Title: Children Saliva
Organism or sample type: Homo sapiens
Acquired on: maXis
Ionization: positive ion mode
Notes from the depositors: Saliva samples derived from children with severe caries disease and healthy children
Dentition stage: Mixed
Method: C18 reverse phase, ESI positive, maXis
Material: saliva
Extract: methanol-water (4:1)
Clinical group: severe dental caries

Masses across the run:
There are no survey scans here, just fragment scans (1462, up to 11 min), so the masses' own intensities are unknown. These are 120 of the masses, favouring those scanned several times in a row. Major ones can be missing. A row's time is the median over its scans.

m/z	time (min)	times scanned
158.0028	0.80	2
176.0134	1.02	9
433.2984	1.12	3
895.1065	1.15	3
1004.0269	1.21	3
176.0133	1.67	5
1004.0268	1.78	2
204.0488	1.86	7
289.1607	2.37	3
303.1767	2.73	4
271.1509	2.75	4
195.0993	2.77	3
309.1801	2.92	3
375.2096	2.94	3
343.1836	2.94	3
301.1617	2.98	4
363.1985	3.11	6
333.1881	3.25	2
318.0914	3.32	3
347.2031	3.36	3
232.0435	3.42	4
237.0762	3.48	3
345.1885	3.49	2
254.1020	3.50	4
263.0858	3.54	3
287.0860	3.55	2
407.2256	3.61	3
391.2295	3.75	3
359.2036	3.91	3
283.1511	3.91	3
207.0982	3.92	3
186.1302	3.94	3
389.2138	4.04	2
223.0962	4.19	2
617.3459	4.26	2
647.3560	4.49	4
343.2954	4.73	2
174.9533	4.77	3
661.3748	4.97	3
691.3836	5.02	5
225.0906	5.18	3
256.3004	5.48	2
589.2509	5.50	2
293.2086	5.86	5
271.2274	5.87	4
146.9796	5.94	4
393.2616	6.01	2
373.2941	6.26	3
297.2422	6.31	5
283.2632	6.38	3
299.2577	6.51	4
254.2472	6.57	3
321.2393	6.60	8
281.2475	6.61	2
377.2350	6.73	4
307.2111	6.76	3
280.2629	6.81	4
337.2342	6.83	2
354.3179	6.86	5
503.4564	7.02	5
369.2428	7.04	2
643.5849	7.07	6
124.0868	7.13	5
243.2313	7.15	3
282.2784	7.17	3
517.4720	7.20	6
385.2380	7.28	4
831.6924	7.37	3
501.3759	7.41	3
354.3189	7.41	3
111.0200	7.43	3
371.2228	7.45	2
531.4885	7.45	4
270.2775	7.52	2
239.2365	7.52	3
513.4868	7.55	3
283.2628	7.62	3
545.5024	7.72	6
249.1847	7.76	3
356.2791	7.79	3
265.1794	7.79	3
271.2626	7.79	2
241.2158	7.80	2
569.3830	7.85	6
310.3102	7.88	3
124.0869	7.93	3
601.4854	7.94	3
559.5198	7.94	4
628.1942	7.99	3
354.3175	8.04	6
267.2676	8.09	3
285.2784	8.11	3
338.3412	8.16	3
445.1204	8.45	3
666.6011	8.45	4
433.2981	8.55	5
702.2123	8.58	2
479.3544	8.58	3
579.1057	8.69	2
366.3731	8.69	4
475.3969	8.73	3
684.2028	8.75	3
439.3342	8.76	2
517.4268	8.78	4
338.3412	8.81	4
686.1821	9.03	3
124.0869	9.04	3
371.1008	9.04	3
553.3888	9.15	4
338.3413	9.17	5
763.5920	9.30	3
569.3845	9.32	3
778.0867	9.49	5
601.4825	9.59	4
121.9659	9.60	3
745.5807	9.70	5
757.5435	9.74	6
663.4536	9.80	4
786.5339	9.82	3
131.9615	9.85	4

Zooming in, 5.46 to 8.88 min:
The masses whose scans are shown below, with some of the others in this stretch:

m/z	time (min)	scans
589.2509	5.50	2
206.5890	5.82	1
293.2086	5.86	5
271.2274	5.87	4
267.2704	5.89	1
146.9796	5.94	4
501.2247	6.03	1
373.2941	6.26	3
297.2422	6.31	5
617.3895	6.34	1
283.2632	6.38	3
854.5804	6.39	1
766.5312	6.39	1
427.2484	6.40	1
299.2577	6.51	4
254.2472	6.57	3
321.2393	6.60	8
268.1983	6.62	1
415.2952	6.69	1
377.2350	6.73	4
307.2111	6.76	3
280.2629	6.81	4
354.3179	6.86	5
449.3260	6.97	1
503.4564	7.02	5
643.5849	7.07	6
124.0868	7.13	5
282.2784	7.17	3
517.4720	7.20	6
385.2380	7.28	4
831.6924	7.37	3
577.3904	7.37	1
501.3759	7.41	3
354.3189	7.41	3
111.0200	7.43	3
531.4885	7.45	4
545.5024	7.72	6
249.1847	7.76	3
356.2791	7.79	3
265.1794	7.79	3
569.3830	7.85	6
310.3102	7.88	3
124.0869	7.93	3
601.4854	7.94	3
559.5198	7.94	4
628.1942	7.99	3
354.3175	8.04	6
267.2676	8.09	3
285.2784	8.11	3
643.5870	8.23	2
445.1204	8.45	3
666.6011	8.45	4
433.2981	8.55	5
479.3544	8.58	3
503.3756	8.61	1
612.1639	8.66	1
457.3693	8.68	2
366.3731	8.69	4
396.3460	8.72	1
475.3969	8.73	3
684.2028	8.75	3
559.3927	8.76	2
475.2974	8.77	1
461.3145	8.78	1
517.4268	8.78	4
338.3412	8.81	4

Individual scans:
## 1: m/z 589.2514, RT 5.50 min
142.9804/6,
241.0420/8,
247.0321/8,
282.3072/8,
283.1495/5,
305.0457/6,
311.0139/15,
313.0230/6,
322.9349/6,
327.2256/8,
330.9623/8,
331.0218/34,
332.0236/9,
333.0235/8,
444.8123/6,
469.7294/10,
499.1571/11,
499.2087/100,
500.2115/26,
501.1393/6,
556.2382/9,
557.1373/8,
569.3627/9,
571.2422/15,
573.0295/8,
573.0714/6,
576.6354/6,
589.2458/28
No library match. Candidate ion formulas, none certain: C28H37N4O10+, score 0.13. Neutral losses: H2O to 571.2422.

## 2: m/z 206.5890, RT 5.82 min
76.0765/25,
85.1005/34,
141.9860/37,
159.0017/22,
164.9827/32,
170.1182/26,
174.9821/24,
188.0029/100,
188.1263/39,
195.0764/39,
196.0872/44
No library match. Formula: undetermined.

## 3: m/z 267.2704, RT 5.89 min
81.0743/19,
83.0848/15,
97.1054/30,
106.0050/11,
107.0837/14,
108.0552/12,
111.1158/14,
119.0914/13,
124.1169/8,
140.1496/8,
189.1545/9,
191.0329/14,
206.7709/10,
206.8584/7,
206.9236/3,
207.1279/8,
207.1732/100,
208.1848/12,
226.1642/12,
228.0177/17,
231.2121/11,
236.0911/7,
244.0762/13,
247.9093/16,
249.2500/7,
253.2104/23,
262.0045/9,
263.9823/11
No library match. Formula: undetermined.

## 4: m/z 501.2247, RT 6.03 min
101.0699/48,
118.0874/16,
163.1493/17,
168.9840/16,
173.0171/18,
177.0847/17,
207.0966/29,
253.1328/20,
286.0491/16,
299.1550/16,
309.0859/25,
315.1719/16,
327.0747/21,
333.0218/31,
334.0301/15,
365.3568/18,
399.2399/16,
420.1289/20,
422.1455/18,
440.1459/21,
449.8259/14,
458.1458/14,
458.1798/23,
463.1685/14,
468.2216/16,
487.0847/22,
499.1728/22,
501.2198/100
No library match. Formula: undetermined. Low-mass fragments fit 101.0699 C4H9N2O+.

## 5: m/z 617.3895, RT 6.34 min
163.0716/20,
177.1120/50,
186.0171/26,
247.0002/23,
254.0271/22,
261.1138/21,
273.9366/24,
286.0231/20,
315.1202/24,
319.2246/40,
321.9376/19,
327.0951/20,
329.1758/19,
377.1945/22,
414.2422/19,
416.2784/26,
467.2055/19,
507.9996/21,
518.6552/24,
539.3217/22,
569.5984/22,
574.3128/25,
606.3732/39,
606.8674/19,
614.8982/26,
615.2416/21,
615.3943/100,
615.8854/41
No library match. Formula: undetermined.

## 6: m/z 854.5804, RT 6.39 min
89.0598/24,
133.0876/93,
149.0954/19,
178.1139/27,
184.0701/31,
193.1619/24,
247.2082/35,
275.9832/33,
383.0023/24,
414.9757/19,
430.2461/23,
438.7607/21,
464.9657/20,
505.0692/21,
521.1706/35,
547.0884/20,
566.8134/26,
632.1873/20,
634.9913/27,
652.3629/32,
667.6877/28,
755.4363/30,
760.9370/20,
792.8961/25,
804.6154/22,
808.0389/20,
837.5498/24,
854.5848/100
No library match. Formula: undetermined. Neutral losses: NH3 to 837.5498. Low-mass fragments fit 89.0598 C4H9O2+.

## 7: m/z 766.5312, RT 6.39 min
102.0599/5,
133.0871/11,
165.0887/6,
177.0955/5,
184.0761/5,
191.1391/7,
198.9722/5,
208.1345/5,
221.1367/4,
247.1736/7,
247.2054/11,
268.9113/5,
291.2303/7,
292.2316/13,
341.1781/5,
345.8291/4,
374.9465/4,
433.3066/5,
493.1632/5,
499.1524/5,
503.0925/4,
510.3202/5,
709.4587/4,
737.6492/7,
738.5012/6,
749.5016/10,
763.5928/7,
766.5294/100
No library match. Formula: undetermined. Neutral losses: NH3 to 749.5016, C2H4 to 738.5012.

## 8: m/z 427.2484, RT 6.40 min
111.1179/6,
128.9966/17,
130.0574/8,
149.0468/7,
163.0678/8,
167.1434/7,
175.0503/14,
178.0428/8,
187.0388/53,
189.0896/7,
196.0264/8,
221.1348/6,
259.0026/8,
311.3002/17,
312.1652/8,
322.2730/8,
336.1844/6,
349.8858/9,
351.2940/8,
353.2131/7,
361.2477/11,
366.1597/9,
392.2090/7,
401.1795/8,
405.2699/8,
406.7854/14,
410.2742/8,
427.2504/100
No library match. Formula: undetermined. Neutral losses: H2O + NH3 to 392.2090, C3H9NO2 to 336.1844. Low-mass fragments fit 167.1434 C11H19O+.

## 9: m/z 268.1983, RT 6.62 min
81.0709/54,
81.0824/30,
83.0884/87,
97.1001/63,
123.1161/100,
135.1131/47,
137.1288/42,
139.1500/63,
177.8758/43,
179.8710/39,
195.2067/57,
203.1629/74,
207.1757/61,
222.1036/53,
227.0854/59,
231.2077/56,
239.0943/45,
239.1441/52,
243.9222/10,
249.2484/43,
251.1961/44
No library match. Formula: undetermined. Low-mass fragments fit 97.1001 C7H13+.

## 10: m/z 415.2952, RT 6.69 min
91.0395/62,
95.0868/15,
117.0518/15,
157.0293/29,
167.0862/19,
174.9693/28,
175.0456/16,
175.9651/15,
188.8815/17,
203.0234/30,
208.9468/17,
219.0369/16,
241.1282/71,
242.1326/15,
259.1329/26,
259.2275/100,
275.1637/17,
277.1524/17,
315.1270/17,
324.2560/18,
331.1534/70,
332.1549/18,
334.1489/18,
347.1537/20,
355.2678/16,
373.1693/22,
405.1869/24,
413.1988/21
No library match. Formula: undetermined. Low-mass fragments fit 91.0395 C3H7O3+.

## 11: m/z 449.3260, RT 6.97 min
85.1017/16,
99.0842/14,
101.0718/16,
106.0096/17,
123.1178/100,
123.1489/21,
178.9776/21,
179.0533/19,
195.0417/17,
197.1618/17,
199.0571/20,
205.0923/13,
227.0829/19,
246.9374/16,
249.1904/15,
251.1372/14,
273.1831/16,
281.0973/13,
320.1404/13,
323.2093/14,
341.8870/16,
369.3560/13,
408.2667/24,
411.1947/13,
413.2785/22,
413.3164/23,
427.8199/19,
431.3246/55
Tentative composition C27H45O5+. Much of the strong signal is not assigned to this ion.

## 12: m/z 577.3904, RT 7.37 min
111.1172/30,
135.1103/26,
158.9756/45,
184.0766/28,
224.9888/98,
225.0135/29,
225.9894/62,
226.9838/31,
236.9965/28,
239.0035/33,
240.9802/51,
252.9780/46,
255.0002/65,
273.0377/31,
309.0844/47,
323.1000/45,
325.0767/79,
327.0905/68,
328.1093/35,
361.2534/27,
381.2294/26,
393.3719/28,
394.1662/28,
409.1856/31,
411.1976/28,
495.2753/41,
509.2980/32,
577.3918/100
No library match. Formula: undetermined. Low-mass fragments fit 111.1172 C8H15+.

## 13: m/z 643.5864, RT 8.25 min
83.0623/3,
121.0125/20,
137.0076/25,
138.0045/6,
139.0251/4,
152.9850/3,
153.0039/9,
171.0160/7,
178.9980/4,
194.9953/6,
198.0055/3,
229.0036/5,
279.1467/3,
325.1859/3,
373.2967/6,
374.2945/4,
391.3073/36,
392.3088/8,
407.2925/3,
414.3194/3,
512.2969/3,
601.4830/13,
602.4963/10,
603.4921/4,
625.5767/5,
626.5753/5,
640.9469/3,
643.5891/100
Tentative composition C39H79O6+. A better scan would help confirm this.
Annotated peaks:
  121.0125 C3H5O5+
  137.0076 C3H5O6+
  373.2967 C21H41O5+
  391.3073 C21H43O6+
  625.5767 C39H77O5+ (H2O lost)
  643.5891 C39H79O6+ (precursor)

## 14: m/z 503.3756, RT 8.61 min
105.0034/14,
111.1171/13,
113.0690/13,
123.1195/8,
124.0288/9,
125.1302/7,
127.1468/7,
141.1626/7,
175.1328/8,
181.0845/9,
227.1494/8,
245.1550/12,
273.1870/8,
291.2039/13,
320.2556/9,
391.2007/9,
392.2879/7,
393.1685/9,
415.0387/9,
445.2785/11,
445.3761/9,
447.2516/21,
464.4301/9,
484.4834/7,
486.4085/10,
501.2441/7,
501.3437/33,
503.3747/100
Tentative composition C28H55O5S+. A better scan would help confirm this.

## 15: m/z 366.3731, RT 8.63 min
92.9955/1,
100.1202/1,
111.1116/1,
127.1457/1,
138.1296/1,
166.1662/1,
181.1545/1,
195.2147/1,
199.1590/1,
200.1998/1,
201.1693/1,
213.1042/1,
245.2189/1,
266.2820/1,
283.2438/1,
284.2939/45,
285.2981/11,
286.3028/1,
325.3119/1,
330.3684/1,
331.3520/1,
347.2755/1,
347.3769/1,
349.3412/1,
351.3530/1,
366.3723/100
Likely N-cyclohexyloctadecanamide, CCCCCCCCCCCCCCCCCC(=O)NC1CCCCC1 or a close isomer (C24H47NO, [M+H]+). A better scan would help confirm this.
Annotated peaks:
  284.2939 C18H38NO+ (C6H10 lost)
  366.3723 C24H48NO+ (precursor)

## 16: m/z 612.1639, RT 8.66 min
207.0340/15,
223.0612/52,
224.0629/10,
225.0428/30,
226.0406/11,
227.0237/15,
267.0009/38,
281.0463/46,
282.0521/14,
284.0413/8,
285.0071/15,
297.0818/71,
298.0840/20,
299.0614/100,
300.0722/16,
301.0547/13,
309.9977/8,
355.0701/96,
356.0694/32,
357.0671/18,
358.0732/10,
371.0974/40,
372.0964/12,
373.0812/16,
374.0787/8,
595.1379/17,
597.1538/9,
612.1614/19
Likely siloxane background ion.

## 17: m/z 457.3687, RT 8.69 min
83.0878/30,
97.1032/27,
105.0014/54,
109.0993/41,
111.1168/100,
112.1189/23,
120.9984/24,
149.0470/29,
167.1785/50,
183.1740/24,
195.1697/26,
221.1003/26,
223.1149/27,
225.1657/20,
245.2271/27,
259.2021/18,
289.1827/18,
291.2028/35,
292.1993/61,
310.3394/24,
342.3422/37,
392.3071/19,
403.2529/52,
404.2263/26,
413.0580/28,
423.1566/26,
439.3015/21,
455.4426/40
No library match. Formula: undetermined. Low-mass fragments fit 167.1785 C12H23+, 111.1168 C8H15+.

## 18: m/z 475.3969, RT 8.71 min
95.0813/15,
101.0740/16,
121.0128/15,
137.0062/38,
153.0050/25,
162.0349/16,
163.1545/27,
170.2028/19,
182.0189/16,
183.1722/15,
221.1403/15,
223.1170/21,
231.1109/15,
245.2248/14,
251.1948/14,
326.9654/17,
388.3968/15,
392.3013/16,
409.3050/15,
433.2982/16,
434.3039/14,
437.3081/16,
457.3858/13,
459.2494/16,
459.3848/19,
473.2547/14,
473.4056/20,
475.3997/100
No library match. Formula: undetermined. Neutral losses: H2O to 457.3858. Low-mass fragments fit 163.1545 C6H19N4O+.

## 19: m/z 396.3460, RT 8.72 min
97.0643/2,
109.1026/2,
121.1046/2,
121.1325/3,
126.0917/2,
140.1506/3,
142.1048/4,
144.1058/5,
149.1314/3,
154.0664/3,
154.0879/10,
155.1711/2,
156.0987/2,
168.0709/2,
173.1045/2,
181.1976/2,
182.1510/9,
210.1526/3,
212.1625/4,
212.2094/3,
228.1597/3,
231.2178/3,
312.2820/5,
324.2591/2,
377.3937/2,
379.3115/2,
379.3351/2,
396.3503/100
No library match. Formula: undetermined. Low-mass fragments fit 126.0917 C7H12NO+.

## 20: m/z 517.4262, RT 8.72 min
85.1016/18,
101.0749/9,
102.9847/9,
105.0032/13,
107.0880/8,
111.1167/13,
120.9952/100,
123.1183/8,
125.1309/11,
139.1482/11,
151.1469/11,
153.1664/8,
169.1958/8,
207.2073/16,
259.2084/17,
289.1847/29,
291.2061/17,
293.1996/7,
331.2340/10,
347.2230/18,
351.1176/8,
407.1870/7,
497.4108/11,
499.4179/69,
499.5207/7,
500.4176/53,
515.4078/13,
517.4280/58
Tentative composition C33H57O4+.

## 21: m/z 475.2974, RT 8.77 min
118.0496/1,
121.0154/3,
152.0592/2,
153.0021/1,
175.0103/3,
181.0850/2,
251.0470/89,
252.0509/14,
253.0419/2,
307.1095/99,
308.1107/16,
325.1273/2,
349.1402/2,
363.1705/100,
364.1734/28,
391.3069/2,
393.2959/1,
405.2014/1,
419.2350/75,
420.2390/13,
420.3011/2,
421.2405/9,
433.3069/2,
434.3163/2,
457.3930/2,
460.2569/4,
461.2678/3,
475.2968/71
Likely formula C28H43O4P ([M+H]+, ion C28H44O4P+). Likely class: Organic phosphoric acids and derivatives.
Annotated peaks:
  251.0470 C12H12O4P+
  307.1095 C16H20O4P+
  363.1705 C20H28O4P+
  419.2350 C24H36O4P+ (C4H8 lost)
  475.2968 C28H44O4P+ (precursor)

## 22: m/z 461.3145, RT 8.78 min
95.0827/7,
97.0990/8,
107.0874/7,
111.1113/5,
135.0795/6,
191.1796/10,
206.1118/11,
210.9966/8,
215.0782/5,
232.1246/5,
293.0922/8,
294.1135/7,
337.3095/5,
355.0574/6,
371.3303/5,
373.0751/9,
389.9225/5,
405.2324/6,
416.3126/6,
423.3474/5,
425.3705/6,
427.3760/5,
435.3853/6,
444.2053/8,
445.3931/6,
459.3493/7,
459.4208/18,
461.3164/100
The ion is C26H47NaO3P+. This ion alone may not settle the call.

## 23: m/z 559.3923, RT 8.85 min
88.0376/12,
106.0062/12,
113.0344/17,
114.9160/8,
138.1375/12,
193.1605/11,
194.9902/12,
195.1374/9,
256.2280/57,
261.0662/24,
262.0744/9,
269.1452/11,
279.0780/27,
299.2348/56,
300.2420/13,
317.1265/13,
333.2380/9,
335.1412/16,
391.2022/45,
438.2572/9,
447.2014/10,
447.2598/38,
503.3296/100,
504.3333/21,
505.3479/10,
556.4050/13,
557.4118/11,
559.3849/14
Tentative composition C34H56O4P+.
Annotated peaks:
  261.0662 C14H14O3P+
  279.0780 C14H16O4P+
  299.2348 C21H31O+
  335.1412 C18H24O4P+
  391.2022 C22H32O4P+
  503.3296 C30H48O4P+ (C4H8 lost)
  559.3849 C34H56O4P+ (precursor)

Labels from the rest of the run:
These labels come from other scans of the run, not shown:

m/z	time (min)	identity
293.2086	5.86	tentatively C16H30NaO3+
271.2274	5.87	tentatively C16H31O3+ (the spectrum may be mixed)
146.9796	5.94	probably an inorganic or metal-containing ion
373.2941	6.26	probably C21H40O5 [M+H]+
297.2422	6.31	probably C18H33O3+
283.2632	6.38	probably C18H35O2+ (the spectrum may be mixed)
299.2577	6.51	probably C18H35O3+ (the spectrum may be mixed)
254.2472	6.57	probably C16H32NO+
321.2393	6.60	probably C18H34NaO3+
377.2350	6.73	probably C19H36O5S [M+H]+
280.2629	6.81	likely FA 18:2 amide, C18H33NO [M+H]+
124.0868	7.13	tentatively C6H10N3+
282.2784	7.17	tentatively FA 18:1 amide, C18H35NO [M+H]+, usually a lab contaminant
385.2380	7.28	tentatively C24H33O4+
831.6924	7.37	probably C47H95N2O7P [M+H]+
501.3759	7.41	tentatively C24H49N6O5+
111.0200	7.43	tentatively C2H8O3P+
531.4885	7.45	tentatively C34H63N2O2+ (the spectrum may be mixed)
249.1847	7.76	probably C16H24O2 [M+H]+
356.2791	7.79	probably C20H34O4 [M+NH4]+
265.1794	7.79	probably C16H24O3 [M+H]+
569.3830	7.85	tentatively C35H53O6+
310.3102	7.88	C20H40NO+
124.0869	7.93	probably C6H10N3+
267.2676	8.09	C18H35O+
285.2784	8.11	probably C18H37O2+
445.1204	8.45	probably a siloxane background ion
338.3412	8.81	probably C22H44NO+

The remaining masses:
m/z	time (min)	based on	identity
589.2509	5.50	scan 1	unlabelled
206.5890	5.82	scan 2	unlabelled
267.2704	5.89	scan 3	unlabelled
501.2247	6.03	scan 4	unlabelled
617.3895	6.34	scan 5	unlabelled
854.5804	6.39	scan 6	unlabelled
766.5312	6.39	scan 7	unlabelled
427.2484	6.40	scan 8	unlabelled
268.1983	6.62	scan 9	unlabelled
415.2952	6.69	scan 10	unlabelled
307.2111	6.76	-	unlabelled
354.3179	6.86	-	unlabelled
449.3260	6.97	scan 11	tentatively C27H45O5+ (the spectrum may be mixed)
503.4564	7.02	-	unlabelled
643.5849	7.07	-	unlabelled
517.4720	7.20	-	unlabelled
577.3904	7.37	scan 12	unlabelled
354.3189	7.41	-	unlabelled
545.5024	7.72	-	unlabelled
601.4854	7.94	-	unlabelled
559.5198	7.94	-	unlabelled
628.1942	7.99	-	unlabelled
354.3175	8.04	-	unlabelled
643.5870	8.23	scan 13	tentatively C39H79O6+
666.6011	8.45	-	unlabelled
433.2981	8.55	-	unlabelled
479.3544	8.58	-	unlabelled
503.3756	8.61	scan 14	tentatively C28H55O5S+
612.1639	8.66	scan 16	probably a siloxane background ion
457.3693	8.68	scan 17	unlabelled
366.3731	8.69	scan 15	likely N-cyclohexyloctadecanamide or an isomer, C24H47NO [M+H]+, usually a lab contaminant
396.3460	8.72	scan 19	unlabelled
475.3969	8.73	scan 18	unlabelled
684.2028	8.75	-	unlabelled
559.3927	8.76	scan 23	tentatively C34H56O4P+
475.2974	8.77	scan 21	probably C28H43O4P [M+H]+
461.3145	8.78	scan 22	probably C26H47NaO3P+
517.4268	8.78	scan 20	tentatively C33H57O4+